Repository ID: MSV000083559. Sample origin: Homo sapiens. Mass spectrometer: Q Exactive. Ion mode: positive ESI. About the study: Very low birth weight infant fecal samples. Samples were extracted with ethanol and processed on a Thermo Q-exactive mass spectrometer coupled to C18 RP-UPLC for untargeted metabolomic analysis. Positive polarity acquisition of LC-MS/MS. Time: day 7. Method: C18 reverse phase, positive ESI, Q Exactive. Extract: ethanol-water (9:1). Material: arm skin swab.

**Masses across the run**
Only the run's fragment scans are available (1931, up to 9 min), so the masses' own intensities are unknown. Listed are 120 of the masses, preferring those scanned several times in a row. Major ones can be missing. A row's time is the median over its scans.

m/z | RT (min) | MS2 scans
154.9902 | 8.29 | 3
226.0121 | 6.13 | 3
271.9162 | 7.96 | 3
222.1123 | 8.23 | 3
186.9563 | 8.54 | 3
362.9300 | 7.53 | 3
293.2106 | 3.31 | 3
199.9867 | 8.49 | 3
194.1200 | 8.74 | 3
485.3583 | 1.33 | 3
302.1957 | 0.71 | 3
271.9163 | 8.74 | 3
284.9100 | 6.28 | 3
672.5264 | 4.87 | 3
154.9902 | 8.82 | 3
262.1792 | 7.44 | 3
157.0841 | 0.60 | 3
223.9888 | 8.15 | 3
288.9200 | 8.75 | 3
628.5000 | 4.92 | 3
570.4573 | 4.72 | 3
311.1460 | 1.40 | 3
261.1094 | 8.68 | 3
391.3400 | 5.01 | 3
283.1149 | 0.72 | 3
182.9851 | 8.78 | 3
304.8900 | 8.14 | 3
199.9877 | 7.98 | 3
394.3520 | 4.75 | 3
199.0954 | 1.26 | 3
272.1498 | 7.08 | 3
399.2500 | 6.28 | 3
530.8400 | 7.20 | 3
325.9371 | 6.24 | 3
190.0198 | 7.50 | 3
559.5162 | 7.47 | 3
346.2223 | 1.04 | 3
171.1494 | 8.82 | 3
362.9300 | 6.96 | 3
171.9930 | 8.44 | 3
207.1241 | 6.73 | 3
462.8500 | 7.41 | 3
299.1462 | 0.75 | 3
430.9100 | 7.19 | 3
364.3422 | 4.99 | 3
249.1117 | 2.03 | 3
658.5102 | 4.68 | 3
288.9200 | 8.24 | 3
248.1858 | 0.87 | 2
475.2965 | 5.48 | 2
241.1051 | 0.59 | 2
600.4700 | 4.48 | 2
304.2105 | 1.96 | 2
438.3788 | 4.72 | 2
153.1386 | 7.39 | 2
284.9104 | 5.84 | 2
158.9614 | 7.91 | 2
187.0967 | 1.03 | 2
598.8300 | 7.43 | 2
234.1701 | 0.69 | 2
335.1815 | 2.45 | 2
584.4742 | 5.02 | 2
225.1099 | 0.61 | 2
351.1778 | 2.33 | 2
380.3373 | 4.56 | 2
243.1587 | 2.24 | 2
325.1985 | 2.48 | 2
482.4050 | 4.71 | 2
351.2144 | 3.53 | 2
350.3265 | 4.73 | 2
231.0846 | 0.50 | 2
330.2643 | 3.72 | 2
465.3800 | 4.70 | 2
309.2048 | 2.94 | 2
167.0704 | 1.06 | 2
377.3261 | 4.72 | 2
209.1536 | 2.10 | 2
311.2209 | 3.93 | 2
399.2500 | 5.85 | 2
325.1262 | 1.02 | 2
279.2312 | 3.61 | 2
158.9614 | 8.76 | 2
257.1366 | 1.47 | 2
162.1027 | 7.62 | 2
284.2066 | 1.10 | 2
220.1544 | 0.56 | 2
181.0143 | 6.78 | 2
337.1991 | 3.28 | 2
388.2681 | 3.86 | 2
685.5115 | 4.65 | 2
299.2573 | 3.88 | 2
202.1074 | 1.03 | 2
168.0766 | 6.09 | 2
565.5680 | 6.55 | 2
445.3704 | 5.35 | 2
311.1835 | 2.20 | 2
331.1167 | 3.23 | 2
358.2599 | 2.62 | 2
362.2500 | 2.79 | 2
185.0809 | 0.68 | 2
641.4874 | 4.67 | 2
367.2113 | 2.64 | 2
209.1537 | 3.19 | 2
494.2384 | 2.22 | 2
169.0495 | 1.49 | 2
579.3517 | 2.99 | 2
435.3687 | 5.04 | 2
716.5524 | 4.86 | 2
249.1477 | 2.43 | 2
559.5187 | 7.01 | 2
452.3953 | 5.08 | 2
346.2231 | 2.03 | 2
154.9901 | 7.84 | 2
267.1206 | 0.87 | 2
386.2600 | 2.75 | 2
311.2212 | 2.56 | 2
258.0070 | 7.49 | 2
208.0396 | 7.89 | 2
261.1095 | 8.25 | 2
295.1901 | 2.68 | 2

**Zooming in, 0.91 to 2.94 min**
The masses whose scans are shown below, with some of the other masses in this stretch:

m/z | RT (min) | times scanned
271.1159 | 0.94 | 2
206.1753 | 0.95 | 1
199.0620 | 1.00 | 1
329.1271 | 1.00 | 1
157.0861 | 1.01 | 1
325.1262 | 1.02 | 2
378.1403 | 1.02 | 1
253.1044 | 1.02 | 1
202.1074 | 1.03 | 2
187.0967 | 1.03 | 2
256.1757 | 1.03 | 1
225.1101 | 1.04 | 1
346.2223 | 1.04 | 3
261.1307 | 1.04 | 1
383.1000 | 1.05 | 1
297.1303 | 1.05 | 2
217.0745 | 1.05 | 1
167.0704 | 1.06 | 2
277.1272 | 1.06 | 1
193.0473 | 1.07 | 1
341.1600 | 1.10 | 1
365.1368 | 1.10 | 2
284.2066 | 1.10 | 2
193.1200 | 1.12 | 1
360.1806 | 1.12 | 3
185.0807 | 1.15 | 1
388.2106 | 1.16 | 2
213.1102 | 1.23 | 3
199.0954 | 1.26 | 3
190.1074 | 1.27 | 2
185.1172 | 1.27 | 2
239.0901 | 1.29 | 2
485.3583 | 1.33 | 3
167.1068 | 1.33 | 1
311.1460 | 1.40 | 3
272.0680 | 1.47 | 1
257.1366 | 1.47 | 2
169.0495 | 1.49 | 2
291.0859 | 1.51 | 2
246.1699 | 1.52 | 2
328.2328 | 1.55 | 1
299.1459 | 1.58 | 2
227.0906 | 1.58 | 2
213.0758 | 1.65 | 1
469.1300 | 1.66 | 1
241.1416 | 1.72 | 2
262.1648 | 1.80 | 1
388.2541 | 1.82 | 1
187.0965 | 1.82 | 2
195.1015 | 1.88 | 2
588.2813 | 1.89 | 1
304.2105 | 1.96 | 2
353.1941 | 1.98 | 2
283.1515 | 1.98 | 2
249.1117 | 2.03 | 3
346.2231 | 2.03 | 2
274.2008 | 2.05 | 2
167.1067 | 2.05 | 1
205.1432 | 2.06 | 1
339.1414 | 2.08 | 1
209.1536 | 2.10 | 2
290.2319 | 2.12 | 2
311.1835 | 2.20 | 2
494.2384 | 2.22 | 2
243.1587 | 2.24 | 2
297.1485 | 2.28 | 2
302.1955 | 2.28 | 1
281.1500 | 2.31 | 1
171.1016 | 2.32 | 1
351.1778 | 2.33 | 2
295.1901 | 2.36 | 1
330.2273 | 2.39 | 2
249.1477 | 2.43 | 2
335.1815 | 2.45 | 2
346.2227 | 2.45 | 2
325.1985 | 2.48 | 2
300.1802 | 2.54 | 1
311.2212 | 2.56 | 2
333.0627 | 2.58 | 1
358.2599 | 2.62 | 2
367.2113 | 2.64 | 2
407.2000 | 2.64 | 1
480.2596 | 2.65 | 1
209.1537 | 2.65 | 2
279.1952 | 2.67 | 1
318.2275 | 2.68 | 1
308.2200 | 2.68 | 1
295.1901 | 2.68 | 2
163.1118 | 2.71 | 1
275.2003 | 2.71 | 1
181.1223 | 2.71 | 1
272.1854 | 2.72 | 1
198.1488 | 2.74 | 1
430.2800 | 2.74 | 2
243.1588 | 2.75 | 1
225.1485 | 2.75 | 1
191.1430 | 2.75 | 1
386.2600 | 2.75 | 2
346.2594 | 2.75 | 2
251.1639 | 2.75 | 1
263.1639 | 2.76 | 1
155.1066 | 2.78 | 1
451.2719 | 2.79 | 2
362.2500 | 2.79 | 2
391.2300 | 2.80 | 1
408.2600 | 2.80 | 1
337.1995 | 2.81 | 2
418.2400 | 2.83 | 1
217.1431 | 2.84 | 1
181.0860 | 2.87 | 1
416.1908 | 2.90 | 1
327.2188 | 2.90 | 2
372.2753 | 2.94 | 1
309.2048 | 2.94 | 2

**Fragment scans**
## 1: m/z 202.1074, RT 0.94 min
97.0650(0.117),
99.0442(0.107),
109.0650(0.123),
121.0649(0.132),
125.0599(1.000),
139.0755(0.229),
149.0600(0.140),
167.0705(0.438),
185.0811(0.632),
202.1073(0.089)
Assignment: Ion formula C9H16NO4+; adduct and structure open.
Fragment ions: 202.1073 = C9H16NO4+ precursor; 185.0811 = C9H13O4+ (NH3 lost); 167.0705 = C9H11O3+ (H2O + NH3 lost); 149.0600 = C9H9O2+ (2 H2O + NH3 lost); 139.0755 = C8H11O2+ (CH5NO2 lost); 125.0599 = C7H9O2+ (C2H7NO2 lost); 121.0649 = C8H9O+; 109.0650 = C7H9O+ (C2H7NO3 lost); 99.0442 = C5H7O2+; 97.0650 = C6H9O+

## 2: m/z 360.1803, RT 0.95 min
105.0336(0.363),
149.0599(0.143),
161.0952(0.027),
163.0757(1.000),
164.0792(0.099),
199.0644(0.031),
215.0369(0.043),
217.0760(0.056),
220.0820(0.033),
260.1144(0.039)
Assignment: Tentatively Di(propylene glycol) dibenzoate, CC(COCC(C)OC(=O)c1ccccc1)OC(=O)c1ccccc1 (C20H22O5, [M+NH4]+). Likely class: Benzene and substituted derivatives.
Fragment ions: 163.0757 = C10H11O2+; 149.0599 = C9H9O2+; 105.0336 = C7H5O+
Possible structures for C20H22O5 [M+NH4]+ (probability): Di(propylene glycol) dibenzoate, CC(COCC(C)OC(=O)c1ccccc1)OC(=O)c1ccccc1, p=61%; 2-(2-benzoyloxypropoxy)propyl benzoate, CC(COC(=O)c1ccccc1)OCC(C)OC(=O)c1ccccc1, p=14%; 2-(1-benzoyloxypropan-2-yloxy)propyl benzoate, CC(COC(=O)c1ccccc1)OC(C)COC(=O)c1ccccc1, p=6%; 3-(3-benzoyloxypropoxy)propyl benzoate, O=C(OCCCOCCCOC(=O)c1ccccc1)c1ccccc1, p=4%; something else, p=15%

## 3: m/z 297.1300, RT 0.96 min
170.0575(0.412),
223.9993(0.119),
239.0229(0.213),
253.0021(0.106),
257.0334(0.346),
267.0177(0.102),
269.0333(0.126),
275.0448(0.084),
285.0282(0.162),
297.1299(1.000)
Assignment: Ion formula probably C13H22NaO6+. This ion alone may not settle the call.

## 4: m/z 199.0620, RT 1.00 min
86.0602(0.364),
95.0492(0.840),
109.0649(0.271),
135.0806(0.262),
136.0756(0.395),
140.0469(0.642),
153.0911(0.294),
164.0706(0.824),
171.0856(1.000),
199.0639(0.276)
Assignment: Small ions: 86.0602 C4H8NO+. No confident formula. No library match.

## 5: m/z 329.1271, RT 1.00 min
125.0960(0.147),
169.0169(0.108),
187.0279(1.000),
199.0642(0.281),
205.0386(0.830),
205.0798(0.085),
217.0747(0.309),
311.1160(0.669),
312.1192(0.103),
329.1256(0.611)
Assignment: Mass differences fit H2O to 311.1160. Tentative formulas, best first: C12H27O6P2+ 0.46. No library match.

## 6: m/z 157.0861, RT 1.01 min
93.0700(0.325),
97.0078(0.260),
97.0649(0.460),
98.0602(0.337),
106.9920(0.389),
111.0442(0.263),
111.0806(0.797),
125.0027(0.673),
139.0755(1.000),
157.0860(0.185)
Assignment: C8H13O3+; most likely C8H12O3 as [M+H]+. No structure assigned.
Fragment ions: 157.0860 = C8H13O3+ precursor; 139.0755 = C8H11O2+ (H2O lost); 111.0806 = C7H11O+ (CH2O2 lost); 111.0442 = C6H7O2+ (C2H6O lost); 97.0649 = C6H9O+ (C2H4O2 lost); 93.0700 = C7H9+ (CH2O2 + H2O lost)
Possible structures for C8H12O3 [M+H]+ (probability): 6-(2-oxopropyl)oxan-2-one, CC(=O)CC1CCCC(=O)O1, p=7%; 5-butanoyloxolan-2-one, CCCC(=O)C1CCC(=O)O1, p=5%; 3-(3-oxobutyl)oxolan-2-one, CC(=O)CCC1CCOC1=O, p=3%; something else, p=85%

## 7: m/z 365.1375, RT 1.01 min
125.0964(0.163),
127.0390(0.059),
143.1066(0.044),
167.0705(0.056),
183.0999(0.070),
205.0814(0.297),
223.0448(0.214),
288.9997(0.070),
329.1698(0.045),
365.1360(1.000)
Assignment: Ion formula probably C20H22NaO5+. A better scan would help confirm this.

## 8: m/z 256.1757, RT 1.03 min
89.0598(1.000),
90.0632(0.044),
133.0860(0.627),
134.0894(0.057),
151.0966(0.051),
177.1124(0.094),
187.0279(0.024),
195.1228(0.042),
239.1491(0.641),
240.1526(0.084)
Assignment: [M+NH4]+ of C10H22O6: pentaethylene glycol, OCCOCCOCCOCCOCCO. Likely class: Organooxygen compounds.
Fragment ions: 239.1491 = C10H23O6+ (NH3 lost); 195.1228 = C8H19O5+ (C2H7NO lost); 177.1124 = C8H17O4+; 151.0966 = C6H15O4+; 133.0860 = C6H13O3+; 89.0598 = C4H9O2+
Possible structures for C10H22O6 [M+NH4]+ (probability): pentaethylene glycol, OCCOCCOCCOCCOCCO, p=90%; something else, p=10%

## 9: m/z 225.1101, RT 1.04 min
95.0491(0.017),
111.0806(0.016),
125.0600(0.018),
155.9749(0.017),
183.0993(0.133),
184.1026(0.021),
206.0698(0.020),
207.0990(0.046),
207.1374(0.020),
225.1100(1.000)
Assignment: C10H18NaO4+; most likely C10H18O4 as [M+Na]+. No structure assigned. A better scan would help confirm this.
Fragment ions: 225.1100 = C10H18NaO4+ precursor; 207.0990 = C10H16NaO3+ (H2O lost); 183.0993 = C8H16NaO3+ (C2H2O lost); 125.0600 = C7H9O2+; 111.0806 = C7H11O+; 95.0491 = C6H7O+

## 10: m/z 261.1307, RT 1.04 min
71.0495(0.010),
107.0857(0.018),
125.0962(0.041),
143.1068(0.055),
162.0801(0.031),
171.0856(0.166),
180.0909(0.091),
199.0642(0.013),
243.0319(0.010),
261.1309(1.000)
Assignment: Appears at about the same time as scan 8, and the two masses fit one molecule, C10H22O6, as [M+NH4]+ there and [M+Na]+ here. So this ion is probably C10H22NaO6+.

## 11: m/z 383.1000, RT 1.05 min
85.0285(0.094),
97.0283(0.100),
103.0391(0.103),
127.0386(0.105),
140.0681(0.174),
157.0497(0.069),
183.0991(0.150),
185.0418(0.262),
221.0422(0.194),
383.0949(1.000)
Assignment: Small ions: 103.0391 C4H7O3+, 85.0285 C4H5O2+. No confident formula. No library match.

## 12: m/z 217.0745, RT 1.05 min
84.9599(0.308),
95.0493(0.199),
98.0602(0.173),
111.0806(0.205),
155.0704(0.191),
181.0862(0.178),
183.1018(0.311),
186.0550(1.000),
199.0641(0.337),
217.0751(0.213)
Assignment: Mass differences fit H2O to 199.0641. No confident formula. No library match.

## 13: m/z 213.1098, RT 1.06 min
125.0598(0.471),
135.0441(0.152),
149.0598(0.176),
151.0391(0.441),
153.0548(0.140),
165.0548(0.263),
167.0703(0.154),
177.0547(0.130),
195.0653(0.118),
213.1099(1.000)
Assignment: Ion formula probably C9H18NaO4+. The call may need more than this one scan.

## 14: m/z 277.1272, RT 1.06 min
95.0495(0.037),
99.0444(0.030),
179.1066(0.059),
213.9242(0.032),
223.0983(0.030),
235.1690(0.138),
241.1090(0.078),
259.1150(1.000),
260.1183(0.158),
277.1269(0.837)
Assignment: Ion formula probably C10H22NaO7+. A better scan would help confirm this.
Fragment ions: 277.1269 = C10H22NaO7+ precursor; 259.1150 = C10H20NaO6+ (H2O lost)

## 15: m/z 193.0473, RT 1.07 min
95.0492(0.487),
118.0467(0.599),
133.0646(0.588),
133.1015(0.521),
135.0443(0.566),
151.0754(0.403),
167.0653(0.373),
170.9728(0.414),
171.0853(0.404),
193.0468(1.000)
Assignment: Ion formula probably C8H10NaO4+. Some main peaks are unassigned, so the spectrum may be mixed.

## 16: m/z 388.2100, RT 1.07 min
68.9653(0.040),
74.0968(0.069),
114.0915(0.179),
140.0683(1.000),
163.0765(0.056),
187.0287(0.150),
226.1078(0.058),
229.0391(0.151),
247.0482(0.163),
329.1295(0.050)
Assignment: Ion formula probably C22H30NO5+. A better scan would help confirm this. Some main peaks are unassigned, so the spectrum may be mixed.

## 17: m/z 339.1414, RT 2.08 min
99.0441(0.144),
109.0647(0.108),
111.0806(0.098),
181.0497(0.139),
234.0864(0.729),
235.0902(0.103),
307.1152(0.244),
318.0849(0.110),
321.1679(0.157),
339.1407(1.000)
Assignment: Ion formula probably C15H24NaO7+. A better scan would help confirm this.
Fragment ions: 339.1407 = C15H24NaO7+ precursor; 307.1152 = C14H20NaO6+ (CH4O lost); 234.0864 = C11H15NaO4+•; 181.0497 = C9H9O4+; 111.0806 = C7H11O+; 109.0647 = C7H9O+; 99.0441 = C5H7O2+

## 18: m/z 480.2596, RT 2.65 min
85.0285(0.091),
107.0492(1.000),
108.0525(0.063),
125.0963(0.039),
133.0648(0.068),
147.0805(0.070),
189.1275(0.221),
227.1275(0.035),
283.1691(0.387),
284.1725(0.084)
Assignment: Neutral formula C25H34O8 ([M+NH4]+); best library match 2-[1,7-bis(4-hydroxyphenyl)heptan-3-yloxy]-6-(hydroxymethyl)oxane-3,4,5-triol, SMILES OCC1OC(OC(CCCCc2ccc(O)cc2)CCc2ccc(O)cc2)C(O)C(O)C1O. A positional isomer or stereoisomer could give the same spectrum.
Fragment ions: 283.1691 = C19H23O2+; 189.1275 = C13H17O+; 147.0805 = C10H11O+; 133.0648 = C9H9O+; 107.0492 = C7H7O+; 85.0285 = C4H5O2+

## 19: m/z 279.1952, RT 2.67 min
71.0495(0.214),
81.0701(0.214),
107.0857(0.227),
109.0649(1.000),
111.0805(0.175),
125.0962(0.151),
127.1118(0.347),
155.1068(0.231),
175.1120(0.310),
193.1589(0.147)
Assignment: Ion formula C17H27O3+; adduct and structure open.
Fragment ions: 193.1589 = C13H21O+ (C4H6O2 lost); 175.1120 = C12H15O+; 155.1068 = C9H15O2+; 127.1118 = C8H15O+; 125.0962 = C8H13O+; 111.0805 = C7H11O+; 109.0649 = C7H9O+; 107.0857 = C8H11+; 81.0701 = C6H9+; 71.0495 = C4H7O+

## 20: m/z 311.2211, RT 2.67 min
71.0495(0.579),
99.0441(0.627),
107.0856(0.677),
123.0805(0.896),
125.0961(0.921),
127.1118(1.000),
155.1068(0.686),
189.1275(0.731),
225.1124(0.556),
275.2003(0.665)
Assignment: Ion formula C18H31O4+; adduct and structure open.
Fragment ions: 275.2003 = C18H27O2+ (2 H2O lost); 225.1124 = C12H17O4+ (C6H14 lost); 155.1068 = C9H15O2+; 127.1118 = C8H15O+; 125.0961 = C8H13O+; 123.0805 = C8H11O+; 107.0856 = C8H11+; 99.0441 = C5H7O2+; 71.0495 = C4H7O+

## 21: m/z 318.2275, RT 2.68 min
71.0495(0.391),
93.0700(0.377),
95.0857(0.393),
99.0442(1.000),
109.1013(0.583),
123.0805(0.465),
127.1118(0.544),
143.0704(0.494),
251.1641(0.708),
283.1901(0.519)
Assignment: C16H32NO5+; most likely C16H28O5 as [M+NH4]+. No structure assigned.
Fragment ions: 283.1901 = C16H27O4+ (H2O + NH3 lost); 251.1641 = C15H23O3+; 143.0704 = C7H11O3+; 127.1118 = C8H15O+; 123.0805 = C8H11O+; 109.1013 = C8H13+; 99.0442 = C5H7O2+; 95.0857 = C7H11+; 93.0700 = C7H9+; 71.0495 = C4H7O+

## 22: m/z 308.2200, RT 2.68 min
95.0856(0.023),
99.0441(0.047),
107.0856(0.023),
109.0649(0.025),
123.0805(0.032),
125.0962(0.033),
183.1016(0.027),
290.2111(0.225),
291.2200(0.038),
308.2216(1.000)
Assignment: Ion formula C18H30NO3+; adduct and structure open.
Fragment ions: 308.2216 = C18H30NO3+ precursor; 291.2200 = C18H29NO2+•; 290.2111 = C18H28NO2+ (H2O lost); 183.1016 = C10H15O3+; 125.0962 = C8H13O+; 123.0805 = C8H11O+; 109.0649 = C7H9O+; 107.0856 = C8H11+; 99.0441 = C5H7O2+; 95.0856 = C7H11+

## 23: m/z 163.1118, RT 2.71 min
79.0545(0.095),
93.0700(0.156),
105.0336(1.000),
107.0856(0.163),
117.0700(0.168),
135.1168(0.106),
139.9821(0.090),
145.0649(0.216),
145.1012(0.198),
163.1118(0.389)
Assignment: Ion formula C11H15O+; adduct and structure open.
Fragment ions: 163.1118 = C11H15O+ precursor; 145.1012 = C11H13+ (H2O lost); 135.1168 = C10H15+ (CO lost); 117.0700 = C9H9+ (C2H6O lost); 107.0856 = C8H11+ (C3H4O lost); 105.0336 = C7H5O+ (C4H10 lost); 93.0700 = C7H9+ (C4H6O lost); 79.0545 = C6H7+ (C5H8O lost)

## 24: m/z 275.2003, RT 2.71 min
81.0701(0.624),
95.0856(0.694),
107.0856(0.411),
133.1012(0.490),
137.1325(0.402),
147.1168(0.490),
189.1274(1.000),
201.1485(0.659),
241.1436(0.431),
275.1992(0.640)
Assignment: Ion formula C18H27O2+; adduct and structure open.
Fragment ions: 275.1992 = C18H27O2+ precursor; 189.1274 = C13H17O+ (C5H10O lost); 147.1168 = C11H15+; 137.1325 = C10H17+; 133.1012 = C10H13+; 107.0856 = C8H11+; 95.0856 = C7H11+; 81.0701 = C6H9+

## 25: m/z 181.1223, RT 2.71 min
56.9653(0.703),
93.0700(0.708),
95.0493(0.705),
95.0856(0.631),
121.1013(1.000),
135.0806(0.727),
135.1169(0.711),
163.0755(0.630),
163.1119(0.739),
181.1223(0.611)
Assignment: Ion formula C11H17O2+; adduct and structure open.
Fragment ions: 181.1223 = C11H17O2+ precursor; 163.1119 = C11H15O+ (H2O lost); 135.1169 = C10H15+ (CH2O2 lost); 135.0806 = C9H11O+ (C2H6O lost); 121.1013 = C9H13+ (C2H4O2 lost); 95.0856 = C7H11+ (C4H6O2 lost); 95.0493 = C6H7O+ (C5H10O lost); 93.0700 = C7H9+ (C4H8O2 lost)

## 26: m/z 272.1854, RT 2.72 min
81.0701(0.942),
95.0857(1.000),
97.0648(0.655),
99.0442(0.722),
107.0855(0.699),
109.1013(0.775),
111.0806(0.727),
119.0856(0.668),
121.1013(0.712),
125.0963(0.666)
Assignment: Ion formula C14H26NO4+; adduct and structure open.
Fragment ions: 125.0963 = C8H13O+; 121.1013 = C9H13+; 119.0856 = C9H11+; 111.0806 = C7H11O+; 109.1013 = C8H13+; 107.0855 = C8H11+; 99.0442 = C5H7O2+; 97.0648 = C6H9O+; 95.0857 = C7H11+; 81.0701 = C6H9+

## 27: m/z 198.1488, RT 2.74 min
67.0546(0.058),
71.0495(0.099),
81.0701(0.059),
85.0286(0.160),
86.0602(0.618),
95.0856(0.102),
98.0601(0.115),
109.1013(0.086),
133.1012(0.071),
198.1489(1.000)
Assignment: Ion formula probably C11H20NO2+.
Fragment ions: 198.1489 = C11H20NO2+ precursor; 133.1012 = C10H13+; 109.1013 = C8H13+ (C3H7NO2 lost); 98.0601 = C5H8NO+; 95.0856 = C7H11+; 86.0602 = C4H8NO+; 85.0286 = C4H5O2+; 81.0701 = C6H9+; 71.0495 = C4H7O+; 67.0546 = C5H7+

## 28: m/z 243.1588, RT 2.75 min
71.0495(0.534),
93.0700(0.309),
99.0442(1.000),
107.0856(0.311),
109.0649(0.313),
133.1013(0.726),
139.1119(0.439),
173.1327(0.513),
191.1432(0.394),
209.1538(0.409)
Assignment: C13H23O4+; most likely C13H22O4 as [M+H]+. No structure assigned.
Fragment ions: 139.1119 = C9H15O+; 133.1013 = C10H13+; 109.0649 = C7H9O+; 107.0856 = C8H11+; 99.0442 = C5H7O2+; 93.0700 = C7H9+; 71.0495 = C4H7O+

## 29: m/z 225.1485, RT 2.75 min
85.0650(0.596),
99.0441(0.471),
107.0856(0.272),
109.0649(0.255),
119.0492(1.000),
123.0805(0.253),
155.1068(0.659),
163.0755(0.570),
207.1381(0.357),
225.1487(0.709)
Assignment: Ion formula C13H21O3+; adduct and structure open.
Fragment ions: 225.1487 = C13H21O3+ precursor; 207.1381 = C13H19O2+ (H2O lost); 163.0755 = C10H11O2+; 155.1068 = C9H15O2+ (C4H6O lost); 123.0805 = C8H11O+; 119.0492 = C8H7O+; 109.0649 = C7H9O+; 107.0856 = C8H11+; 99.0441 = C5H7O2+; 85.0650 = C5H9O+

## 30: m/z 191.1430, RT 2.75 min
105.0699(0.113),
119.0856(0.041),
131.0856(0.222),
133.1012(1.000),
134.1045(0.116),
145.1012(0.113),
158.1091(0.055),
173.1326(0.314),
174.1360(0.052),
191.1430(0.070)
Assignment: Ion formula C13H19O+; adduct and structure open.
Fragment ions: 191.1430 = C13H19O+ precursor; 173.1326 = C13H17+ (H2O lost); 145.1012 = C11H13+ (C2H6O lost); 133.1012 = C10H13+ (C3H6O lost); 131.0856 = C10H11+ (C3H8O lost); 119.0856 = C9H11+ (C4H8O lost); 105.0699 = C8H9+ (C5H10O lost)

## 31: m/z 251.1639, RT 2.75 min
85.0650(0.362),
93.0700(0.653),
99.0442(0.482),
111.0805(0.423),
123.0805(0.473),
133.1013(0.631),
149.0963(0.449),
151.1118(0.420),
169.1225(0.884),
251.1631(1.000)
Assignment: Ion formula C15H23O3+; adduct and structure open.
Fragment ions: 251.1631 = C15H23O3+ precursor; 169.1225 = C10H17O2+ (C5H6O lost); 151.1118 = C10H15O+; 149.0963 = C10H13O+; 133.1013 = C10H13+; 123.0805 = C8H11O+; 111.0805 = C7H11O+; 99.0442 = C5H7O2+; 93.0700 = C7H9+; 85.0650 = C5H9O+

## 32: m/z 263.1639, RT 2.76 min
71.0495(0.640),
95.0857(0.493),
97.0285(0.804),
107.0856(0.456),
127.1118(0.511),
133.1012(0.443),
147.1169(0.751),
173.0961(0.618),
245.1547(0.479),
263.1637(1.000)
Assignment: Ion formula C16H23O3+; adduct and structure open.
Fragment ions: 263.1637 = C16H23O3+ precursor; 245.1547 = C16H21O2+ (H2O lost); 173.0961 = C12H13O+ (C4H10O2 lost); 147.1169 = C11H15+; 133.1012 = C10H13+; 127.1118 = C8H15O+; 107.0856 = C8H11+; 97.0285 = C5H5O2+; 95.0857 = C7H11+; 71.0495 = C4H7O+

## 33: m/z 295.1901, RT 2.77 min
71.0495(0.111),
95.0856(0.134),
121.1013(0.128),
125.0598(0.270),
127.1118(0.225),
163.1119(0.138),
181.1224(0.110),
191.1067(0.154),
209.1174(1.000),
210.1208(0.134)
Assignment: C17H27O4+; most likely C17H26O4 as [M+H]+. No structure assigned.
Fragment ions: 209.1174 = C12H17O3+ (C5H10O lost); 191.1067 = C12H15O2+; 181.1224 = C11H17O2+; 163.1119 = C11H15O+; 127.1118 = C8H15O+; 125.0598 = C7H9O2+; 121.1013 = C9H13+; 95.0856 = C7H11+; 71.0495 = C4H7O+

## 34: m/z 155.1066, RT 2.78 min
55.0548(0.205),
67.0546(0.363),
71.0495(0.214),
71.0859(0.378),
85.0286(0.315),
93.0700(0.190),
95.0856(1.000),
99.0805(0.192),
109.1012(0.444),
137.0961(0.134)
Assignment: Ion formula C9H15O2+; adduct and structure open.
Fragment ions: 137.0961 = C9H13O+ (H2O lost); 109.1012 = C8H13+ (CH2O2 lost); 99.0805 = C6H11O+ (C3H4O lost); 95.0856 = C7H11+ (C2H4O2 lost); 93.0700 = C7H9+ (C2H6O2 lost); 85.0286 = C4H5O2+ (C5H10 lost); 71.0859 = C5H11+ (C4H4O2 lost); 71.0495 = C4H7O+ (C5H8O lost); 67.0546 = C5H7+ (C4H8O2 lost); 55.0548 = C4H7+

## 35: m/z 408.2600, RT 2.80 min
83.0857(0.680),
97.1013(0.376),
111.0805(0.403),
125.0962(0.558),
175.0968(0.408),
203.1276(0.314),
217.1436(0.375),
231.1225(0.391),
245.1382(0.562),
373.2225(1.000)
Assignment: C19H38NO8+; most likely C19H34O8 as [M+NH4]+. No structure assigned.
Fragment ions: 373.2225 = C19H33O7+ (H2O + NH3 lost); 245.1382 = C12H21O5+; 231.1225 = C11H19O5+; 217.1436 = C11H21O4+; 203.1276 = C10H19O4+; 175.0968 = C8H15O4+; 125.0962 = C8H13O+; 111.0805 = C7H11O+; 97.1013 = C7H13+; 83.0857 = C6H11+

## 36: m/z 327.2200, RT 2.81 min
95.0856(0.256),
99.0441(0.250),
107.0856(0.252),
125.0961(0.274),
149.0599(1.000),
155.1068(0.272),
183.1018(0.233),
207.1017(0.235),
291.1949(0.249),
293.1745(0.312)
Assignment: Small ions: 107.0856 C8H11+, 95.0856 C7H11+. No confident formula. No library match.

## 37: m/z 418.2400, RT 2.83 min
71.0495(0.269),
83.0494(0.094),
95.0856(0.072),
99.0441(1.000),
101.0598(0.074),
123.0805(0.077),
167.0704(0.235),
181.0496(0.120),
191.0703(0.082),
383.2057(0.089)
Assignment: C20H36NO8+; most likely C20H32O8 as [M+NH4]+. No structure assigned.
Fragment ions: 383.2057 = C20H31O7+ (H2O + NH3 lost); 191.0703 = C11H11O3+; 181.0496 = C9H9O4+; 167.0704 = C9H11O3+; 123.0805 = C8H11O+; 101.0598 = C5H9O2+; 99.0441 = C5H7O2+; 95.0856 = C7H11+; 83.0494 = C5H7O+; 71.0495 = C4H7O+

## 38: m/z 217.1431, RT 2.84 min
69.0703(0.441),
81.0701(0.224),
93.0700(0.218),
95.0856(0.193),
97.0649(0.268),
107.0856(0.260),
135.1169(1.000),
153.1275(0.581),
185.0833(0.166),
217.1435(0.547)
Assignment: Ion formula C11H21O4+; adduct and structure open.
Fragment ions: 217.1435 = C11H21O4+ precursor; 153.1275 = C10H17O+ (CH2O2 + H2O lost); 135.1169 = C10H15+; 107.0856 = C8H11+; 97.0649 = C6H9O+; 95.0856 = C7H11+; 93.0700 = C7H9+; 81.0701 = C6H9+; 69.0703 = C5H9+

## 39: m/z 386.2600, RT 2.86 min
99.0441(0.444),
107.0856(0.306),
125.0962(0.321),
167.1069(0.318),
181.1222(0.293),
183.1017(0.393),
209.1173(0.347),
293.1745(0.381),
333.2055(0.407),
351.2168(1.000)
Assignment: Small ions: 107.0856 C8H11+. No confident formula. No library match.

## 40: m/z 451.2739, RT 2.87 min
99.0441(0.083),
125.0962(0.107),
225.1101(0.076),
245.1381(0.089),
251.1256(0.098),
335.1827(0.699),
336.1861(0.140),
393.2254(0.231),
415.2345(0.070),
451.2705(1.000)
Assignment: No confident formula. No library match.

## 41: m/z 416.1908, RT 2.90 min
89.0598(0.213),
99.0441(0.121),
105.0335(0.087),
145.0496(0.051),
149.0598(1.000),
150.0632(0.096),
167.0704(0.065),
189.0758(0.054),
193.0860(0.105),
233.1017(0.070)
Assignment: C19H30NO9+; most likely C19H26O9 as [M+NH4]+. No structure assigned. Likely class: Benzene and substituted derivatives.
Fragment ions: 233.1017 = C10H17O6+; 193.0860 = C11H13O3+; 189.0758 = C8H13O5+; 167.0704 = C9H11O3+; 149.0598 = C9H9O2+; 145.0496 = C6H9O4+; 105.0335 = C7H5O+; 99.0441 = C5H7O2+; 89.0598 = C4H9O2+
Possible structures for C19H26O9 [M+NH4]+ (probability): O=C(CCC(=O)OCCOCCOC(=O)c1ccccc1)OCCOCCO (in silico), p=11%; something else, p=89%

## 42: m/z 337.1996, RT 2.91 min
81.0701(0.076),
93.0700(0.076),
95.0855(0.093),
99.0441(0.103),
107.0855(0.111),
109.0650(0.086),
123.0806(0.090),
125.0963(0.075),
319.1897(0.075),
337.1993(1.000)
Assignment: Ion formula probably C19H29O5+. A better scan would help confirm this.
Fragment ions: 337.1993 = C19H29O5+ precursor; 319.1897 = C19H27O4+ (H2O lost); 125.0963 = C8H13O+; 123.0806 = C8H11O+; 109.0650 = C7H9O+; 107.0855 = C8H11+; 99.0441 = C5H7O2+; 95.0855 = C7H11+; 93.0700 = C7H9+; 81.0701 = C6H9+

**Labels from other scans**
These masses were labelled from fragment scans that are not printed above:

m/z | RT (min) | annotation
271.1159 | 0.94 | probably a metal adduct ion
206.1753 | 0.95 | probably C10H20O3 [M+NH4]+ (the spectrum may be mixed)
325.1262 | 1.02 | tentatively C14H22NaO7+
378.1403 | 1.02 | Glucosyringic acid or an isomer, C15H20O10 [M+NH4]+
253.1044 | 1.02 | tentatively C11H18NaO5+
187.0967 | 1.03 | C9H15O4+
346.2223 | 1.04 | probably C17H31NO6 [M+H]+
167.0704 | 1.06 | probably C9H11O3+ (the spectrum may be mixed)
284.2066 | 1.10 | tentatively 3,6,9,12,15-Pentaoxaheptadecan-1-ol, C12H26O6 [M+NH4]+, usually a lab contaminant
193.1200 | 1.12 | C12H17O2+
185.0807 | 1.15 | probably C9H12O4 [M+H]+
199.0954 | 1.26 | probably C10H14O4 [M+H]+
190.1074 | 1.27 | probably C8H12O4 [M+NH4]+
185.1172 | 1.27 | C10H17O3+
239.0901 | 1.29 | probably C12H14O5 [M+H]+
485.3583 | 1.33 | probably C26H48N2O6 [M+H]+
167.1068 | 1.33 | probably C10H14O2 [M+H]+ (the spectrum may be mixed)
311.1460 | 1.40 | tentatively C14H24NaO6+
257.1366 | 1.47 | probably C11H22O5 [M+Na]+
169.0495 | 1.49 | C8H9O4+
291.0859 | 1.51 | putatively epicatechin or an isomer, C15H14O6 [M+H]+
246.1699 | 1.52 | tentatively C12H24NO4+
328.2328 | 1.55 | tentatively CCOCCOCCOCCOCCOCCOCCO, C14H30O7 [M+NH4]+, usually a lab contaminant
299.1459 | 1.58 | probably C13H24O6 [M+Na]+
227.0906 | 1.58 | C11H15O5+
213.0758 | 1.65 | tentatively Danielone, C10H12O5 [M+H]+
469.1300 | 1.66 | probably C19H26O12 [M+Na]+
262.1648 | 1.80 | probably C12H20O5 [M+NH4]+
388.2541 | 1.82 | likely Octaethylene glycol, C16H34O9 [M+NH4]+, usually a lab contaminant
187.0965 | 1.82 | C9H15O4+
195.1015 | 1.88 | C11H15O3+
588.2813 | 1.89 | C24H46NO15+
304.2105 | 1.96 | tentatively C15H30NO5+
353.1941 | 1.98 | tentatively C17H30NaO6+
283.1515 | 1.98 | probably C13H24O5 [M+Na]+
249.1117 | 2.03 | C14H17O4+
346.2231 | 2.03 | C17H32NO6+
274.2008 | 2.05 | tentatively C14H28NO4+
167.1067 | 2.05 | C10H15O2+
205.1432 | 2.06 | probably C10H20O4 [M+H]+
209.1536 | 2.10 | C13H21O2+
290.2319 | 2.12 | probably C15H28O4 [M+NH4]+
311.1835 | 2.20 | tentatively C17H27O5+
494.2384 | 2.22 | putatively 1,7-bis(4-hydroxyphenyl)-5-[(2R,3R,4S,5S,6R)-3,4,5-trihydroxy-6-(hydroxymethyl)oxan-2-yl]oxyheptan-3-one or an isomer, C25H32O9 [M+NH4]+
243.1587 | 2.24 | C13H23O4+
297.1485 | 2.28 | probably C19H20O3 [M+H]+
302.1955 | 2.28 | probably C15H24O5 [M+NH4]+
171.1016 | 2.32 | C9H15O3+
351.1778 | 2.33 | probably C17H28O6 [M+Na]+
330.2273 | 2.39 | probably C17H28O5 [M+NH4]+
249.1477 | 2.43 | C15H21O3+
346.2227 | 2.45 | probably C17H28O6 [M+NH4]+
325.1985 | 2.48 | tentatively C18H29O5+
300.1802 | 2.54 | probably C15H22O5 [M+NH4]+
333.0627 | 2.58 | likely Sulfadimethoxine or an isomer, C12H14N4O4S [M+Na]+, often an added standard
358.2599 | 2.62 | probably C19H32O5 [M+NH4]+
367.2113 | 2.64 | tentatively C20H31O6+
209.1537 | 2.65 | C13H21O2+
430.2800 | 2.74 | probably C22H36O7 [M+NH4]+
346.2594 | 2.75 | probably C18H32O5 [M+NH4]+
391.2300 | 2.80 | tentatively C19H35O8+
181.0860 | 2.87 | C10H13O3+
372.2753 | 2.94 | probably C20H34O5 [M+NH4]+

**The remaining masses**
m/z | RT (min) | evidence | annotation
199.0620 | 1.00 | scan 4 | no label
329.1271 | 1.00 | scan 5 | no label
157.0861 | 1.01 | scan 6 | probably C8H12O3 [M+H]+
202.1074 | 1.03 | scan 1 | C9H16NO4+
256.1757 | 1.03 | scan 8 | pentaethylene glycol, C10H22O6 [M+NH4]+, usually a lab contaminant
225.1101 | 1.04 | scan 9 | probably C10H18O4 [M+Na]+
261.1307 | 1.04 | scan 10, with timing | probably [M+Na]+ of the molecule that gives 256.1757 (pentaethylene glycol), usually a lab contaminant
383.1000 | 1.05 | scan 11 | no label
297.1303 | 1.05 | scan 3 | tentatively C13H22NaO6+
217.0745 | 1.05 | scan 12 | no label
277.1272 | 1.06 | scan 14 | tentatively C10H22NaO7+
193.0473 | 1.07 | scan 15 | tentatively C8H10NaO4+ (the spectrum may be mixed)
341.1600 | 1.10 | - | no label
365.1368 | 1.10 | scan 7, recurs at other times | tentatively C20H22NaO5+ (perhaps background, or a peak's tail)
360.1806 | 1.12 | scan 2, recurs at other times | tentatively Di(propylene glycol) dibenzoate, C20H22O5 [M+NH4]+, usually a lab contaminant (perhaps background, or a peak's tail)
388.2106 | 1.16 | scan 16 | tentatively C22H30NO5+ (the spectrum may be mixed)
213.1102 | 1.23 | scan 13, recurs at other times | tentatively C9H18NaO4+ (perhaps background, or a peak's tail)
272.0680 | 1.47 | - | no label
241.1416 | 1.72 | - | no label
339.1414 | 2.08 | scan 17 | tentatively C15H24NaO7+
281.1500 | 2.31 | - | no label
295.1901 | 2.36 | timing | probably [M+H-H2O]+ of the molecule that gives 330.2273 (C17H28O5)
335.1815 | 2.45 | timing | probably [M+Na]+ of the molecule that gives 330.2273 (C17H28O5)
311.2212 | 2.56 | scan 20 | C18H31O4+
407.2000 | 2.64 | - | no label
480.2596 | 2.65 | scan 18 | putatively 2-[1,7-bis(4-hydroxyphenyl)heptan-3-yloxy]-6-(hydroxymethyl)oxane-3,4,5-triol or an isomer, C25H34O8 [M+NH4]+
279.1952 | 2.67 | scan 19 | C17H27O3+
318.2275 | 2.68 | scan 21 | probably C16H28O5 [M+NH4]+
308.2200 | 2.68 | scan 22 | C18H30NO3+
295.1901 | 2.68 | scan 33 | probably C17H26O4 [M+H]+
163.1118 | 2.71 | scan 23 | C11H15O+
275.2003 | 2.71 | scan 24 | C18H27O2+
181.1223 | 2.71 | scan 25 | C11H17O2+
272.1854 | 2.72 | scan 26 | C14H26NO4+
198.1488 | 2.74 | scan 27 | tentatively C11H20NO2+
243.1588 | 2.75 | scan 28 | probably C13H22O4 [M+H]+
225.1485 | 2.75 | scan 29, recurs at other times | C13H21O3+ (perhaps background, or a peak's tail)
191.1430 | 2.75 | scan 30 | C13H19O+
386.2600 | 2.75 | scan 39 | no label
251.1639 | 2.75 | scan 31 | C15H23O3+
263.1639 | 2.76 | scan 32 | C16H23O3+
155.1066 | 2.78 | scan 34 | C9H15O2+
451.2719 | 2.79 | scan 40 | no label
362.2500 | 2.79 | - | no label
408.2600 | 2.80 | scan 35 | probably C19H34O8 [M+NH4]+
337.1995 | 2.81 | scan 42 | tentatively C19H29O5+
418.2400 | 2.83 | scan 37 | probably C20H32O8 [M+NH4]+
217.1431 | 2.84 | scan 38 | C11H21O4+
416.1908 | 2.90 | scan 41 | probably C19H26O9 [M+NH4]+
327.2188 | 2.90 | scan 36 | no label
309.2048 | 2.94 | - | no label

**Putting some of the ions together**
- At 1.03 min, 2 masses probably come from one molecule, pentaethylene glycol (C10H22O6), usually a lab contaminant: 256.1757 [M+NH4]+ and 261.1307 [M+Na]+.
- At 2.39 min, 3 masses probably come from one molecule, C17H28O5: 330.2273 [M+NH4]+, 335.1815 [M+Na]+ and 295.1901 [M+H-H2O]+.